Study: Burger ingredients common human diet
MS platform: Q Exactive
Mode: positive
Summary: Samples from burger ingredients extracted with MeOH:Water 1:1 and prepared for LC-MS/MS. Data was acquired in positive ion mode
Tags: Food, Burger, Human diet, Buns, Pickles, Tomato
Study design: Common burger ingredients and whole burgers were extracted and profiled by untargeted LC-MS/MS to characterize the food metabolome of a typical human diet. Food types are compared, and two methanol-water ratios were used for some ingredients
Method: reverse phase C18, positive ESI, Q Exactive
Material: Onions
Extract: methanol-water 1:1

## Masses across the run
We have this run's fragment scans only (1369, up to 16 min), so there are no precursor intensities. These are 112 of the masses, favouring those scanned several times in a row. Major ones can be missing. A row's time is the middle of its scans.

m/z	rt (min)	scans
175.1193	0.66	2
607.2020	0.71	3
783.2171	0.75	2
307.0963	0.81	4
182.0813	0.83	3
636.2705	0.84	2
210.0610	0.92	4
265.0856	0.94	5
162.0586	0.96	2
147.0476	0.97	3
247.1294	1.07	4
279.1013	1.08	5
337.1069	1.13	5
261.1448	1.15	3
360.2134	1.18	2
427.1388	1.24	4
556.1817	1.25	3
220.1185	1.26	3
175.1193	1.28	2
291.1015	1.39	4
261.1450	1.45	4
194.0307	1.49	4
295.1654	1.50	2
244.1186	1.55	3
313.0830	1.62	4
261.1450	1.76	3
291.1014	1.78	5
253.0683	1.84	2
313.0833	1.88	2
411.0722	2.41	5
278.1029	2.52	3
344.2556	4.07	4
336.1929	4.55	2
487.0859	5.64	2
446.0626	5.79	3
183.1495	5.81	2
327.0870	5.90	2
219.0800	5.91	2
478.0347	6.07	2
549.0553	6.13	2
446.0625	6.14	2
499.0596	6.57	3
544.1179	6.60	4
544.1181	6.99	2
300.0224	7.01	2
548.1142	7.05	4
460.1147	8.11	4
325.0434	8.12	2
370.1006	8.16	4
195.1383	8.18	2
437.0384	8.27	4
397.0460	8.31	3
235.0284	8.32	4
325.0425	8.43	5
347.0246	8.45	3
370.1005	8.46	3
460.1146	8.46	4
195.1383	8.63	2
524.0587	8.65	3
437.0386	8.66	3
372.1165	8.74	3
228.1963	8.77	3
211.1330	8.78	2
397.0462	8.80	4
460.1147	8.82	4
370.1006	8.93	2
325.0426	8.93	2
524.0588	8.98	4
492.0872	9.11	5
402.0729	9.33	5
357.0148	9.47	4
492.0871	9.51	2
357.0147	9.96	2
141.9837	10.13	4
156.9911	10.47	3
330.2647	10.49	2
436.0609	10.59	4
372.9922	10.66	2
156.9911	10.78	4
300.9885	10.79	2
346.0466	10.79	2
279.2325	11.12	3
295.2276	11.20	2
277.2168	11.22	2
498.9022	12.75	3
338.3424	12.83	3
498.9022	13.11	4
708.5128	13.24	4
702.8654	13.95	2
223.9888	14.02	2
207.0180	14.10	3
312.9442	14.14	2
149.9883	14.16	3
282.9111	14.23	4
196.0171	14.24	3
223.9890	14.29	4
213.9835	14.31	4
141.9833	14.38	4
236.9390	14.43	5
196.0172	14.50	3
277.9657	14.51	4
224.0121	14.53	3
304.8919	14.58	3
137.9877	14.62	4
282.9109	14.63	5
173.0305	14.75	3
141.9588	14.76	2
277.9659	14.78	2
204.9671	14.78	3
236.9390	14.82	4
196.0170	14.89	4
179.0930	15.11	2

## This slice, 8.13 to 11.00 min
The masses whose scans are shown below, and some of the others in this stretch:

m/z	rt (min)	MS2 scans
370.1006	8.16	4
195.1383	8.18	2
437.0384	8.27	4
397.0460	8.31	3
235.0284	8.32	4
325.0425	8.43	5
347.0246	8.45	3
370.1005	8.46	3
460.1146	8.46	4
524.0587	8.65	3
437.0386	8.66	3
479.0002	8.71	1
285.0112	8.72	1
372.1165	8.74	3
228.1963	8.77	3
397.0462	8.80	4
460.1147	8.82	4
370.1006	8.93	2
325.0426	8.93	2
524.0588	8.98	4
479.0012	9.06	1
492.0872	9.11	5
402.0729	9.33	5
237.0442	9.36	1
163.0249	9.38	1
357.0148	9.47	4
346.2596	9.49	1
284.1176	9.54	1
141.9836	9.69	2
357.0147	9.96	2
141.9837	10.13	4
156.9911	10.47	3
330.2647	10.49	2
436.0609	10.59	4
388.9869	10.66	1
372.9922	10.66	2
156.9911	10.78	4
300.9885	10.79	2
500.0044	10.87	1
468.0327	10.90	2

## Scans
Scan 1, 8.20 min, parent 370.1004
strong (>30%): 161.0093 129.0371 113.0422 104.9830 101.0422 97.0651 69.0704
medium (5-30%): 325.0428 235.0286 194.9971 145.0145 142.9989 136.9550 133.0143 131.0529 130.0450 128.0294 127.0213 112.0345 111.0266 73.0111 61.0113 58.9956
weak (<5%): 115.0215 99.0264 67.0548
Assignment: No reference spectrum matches. Formula: undetermined. Precursor loses C2H7N to 325.0428. Fragments with one fitting formula: 97.0651 C6H9O+, 69.0704 C5H9+.

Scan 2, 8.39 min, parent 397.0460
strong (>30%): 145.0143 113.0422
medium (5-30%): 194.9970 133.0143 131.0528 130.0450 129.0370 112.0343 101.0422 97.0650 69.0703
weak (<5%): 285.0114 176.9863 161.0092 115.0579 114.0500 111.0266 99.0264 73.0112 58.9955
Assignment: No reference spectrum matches. Formula candidates: C14H13N4O8S+ 0.48. Fragments with one fitting formula: 97.0650 C6H9O+, 69.0703 C5H9+.

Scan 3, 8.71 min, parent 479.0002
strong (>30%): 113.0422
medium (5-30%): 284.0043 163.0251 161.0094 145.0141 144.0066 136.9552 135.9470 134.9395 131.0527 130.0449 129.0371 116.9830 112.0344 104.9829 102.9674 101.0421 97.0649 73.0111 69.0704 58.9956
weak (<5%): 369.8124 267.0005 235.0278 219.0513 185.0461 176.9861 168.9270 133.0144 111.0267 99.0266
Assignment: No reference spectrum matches. Formula: undetermined. Fragments with one fitting formula: 97.0649 C6H9O+, 69.0704 C5H9+.

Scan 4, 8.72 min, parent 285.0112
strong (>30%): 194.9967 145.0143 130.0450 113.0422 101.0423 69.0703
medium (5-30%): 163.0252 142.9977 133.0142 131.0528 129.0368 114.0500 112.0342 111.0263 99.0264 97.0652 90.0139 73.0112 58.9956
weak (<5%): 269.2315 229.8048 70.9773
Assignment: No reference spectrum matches. Formula: undetermined. Fragments with one fitting formula: 142.9977 C5H3O5+, 69.0703 C5H9+.

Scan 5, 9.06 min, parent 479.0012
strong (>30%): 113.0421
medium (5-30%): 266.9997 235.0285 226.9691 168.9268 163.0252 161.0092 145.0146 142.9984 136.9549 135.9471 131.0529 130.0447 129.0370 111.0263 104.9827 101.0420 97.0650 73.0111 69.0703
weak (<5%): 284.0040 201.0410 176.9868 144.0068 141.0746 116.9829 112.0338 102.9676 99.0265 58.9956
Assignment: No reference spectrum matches. Formula: undetermined. Fragments with one fitting formula: 97.0650 C6H9O+, 69.0703 C5H9+.

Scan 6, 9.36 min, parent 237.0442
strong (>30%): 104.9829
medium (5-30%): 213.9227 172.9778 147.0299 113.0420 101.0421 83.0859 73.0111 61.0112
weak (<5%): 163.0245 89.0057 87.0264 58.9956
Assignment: Tentative composition C9H17OS3+.
Fragment ions: 147.0299 C6H11S2+ (C3H6OS lost); 113.0420 C6H9S+ (C3H8OS2 lost); 104.9829 C3H5S2+ (C6H12OS lost); 101.0421 C5H9S+ (C4H8OS2 lost); 87.0264 C4H7S+ (C5H10OS2 lost); 83.0859 C6H11+ (C3H6OS3 lost); 73.0111 C3H5S+ (C6H12OS2 lost); 61.0112 C2H5S+ (C7H12OS2 lost)

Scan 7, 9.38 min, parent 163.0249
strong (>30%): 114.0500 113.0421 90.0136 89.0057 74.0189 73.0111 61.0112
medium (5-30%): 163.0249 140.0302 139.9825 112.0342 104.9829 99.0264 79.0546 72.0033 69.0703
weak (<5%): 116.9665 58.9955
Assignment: Tentative composition C6H11OS2+.
Fragment ions: 163.0249 precursor; 113.0421 C6H9S+ (H2OS lost); 104.9829 C3H5S2+ (C3H6O lost); 99.0264 C5H7S+ (CH4OS lost); 89.0057 C3H5OS+ (C3H6S lost); 79.0546 C6H7+; 73.0111 C3H5S+ (C3H6OS lost); 69.0703 C5H9+ (CH2OS2 lost); 61.0112 C2H5S+ (C4H6OS lost); 58.9955 C2H3S+ (C4H8OS lost)
Ranked candidates for C6H10OS2 [M+H]+: thiosulfinate, CC=CS[S+]([O-])C=CC (19%); not listed (81%)

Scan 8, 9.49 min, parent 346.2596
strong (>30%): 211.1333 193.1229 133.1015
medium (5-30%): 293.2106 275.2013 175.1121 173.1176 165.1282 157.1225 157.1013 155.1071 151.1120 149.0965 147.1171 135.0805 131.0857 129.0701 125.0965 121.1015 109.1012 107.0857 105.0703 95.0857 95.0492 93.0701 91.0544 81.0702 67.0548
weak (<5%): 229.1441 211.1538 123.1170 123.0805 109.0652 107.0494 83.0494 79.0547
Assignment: Tentative composition C18H36NO5+.
Fragment ions: 275.2013 C18H27O2+; 229.1441 C12H21O4+ (C6H15NO lost); 175.1121 C12H15O+; 173.1176 C9H17O3+ (C9H19NO2 lost); 165.1282 C11H17O+; 157.1225 C9H17O2+ (C9H19NO3 lost); 157.1013 C12H13+; 155.1071 C9H15O2+ (C9H21NO3 lost); 151.1120 C10H15O+; 149.0965 C10H13O+; 147.1171 C11H15+; 135.0805 C9H11O+; 133.1015 C10H13+; 131.0857 C10H11+; 129.0701 C10H9+; 125.0965 C8H13O+; 123.1170 C9H15+; 121.1015 C9H13+; 109.1012 C8H13+; 109.0652 C7H9O+; 107.0857 C8H11+; 107.0494 C7H7O+; 105.0703 C8H9+; 95.0857 C7H11+; 95.0492 C6H7O+; 93.0701 C7H9+; 91.0544 C7H7+; 81.0702 C6H9+; 79.0547 C6H7+; 67.0548 C5H7+

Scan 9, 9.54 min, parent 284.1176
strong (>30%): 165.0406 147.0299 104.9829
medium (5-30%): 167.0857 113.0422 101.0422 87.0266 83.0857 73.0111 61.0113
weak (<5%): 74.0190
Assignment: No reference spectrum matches. Formula: undetermined. Fragments with one fitting formula: 165.0406 C6H5N4O2+, 83.0857 C6H11+.

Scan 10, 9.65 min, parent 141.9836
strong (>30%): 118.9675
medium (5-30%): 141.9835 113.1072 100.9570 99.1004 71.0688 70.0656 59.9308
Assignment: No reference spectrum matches. Formula: undetermined.

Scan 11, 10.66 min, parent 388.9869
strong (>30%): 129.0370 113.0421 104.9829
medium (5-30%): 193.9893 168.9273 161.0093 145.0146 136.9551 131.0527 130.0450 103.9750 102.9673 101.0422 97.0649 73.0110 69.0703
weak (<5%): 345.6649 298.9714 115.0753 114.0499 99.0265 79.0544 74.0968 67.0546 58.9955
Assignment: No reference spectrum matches. Formula: undetermined. Fragments with one fitting formula: 97.0649 C6H9O+, 69.0703 C5H9+.

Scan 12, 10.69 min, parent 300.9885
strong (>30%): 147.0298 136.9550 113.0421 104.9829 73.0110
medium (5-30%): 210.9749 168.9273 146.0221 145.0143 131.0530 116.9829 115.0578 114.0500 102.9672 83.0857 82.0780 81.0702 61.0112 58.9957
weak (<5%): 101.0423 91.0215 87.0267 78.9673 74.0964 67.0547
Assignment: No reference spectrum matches. Formula: undetermined. Fragments with one fitting formula: 83.0857 C6H11+, 81.0702 C6H9+.

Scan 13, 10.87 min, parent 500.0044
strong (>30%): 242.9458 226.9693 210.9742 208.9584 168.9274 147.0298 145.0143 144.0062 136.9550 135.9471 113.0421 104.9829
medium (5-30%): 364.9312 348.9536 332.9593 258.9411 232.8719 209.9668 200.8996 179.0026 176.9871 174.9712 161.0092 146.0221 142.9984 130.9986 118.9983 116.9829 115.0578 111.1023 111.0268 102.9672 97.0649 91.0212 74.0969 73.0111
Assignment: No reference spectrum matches. Formula: undetermined. Fragments with one fitting formula: 97.0649 C6H9O+, 74.0969 C4H12N+.

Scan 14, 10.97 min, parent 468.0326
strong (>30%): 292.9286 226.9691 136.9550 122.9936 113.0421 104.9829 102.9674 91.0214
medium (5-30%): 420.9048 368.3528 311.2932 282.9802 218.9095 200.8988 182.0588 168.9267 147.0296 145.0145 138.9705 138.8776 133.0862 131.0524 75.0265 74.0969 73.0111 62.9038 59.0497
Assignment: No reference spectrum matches. Formula: undetermined. Fragments with one fitting formula: 133.0862 C6H13O3+, 74.0969 C4H12N+, 59.0497 C3H7O+.

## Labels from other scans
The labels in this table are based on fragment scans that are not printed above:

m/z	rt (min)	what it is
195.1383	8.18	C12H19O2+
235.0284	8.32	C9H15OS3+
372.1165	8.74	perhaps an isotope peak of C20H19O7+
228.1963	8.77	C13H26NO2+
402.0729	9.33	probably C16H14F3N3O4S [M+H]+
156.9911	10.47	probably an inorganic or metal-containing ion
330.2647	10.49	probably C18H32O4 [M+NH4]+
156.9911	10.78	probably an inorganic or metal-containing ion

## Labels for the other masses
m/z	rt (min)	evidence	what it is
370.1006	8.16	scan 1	not assigned
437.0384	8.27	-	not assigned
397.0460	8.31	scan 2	not assigned
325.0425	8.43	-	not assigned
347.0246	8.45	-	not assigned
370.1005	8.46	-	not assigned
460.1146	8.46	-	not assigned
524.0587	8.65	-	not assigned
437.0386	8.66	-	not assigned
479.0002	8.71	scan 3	not assigned
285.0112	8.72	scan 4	not assigned
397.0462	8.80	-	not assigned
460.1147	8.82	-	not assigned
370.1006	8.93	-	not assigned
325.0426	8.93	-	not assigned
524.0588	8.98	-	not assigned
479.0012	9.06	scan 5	not assigned
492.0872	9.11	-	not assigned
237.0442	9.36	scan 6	tentatively C9H17OS3+
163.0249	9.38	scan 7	tentatively C6H11OS2+
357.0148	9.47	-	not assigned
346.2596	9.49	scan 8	tentatively C18H36NO5+
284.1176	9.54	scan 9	not assigned
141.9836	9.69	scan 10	not assigned
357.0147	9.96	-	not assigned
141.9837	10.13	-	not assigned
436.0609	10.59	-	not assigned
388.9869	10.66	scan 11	not assigned
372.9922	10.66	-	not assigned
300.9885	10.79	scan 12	not assigned
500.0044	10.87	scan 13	not assigned
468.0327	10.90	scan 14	not assigned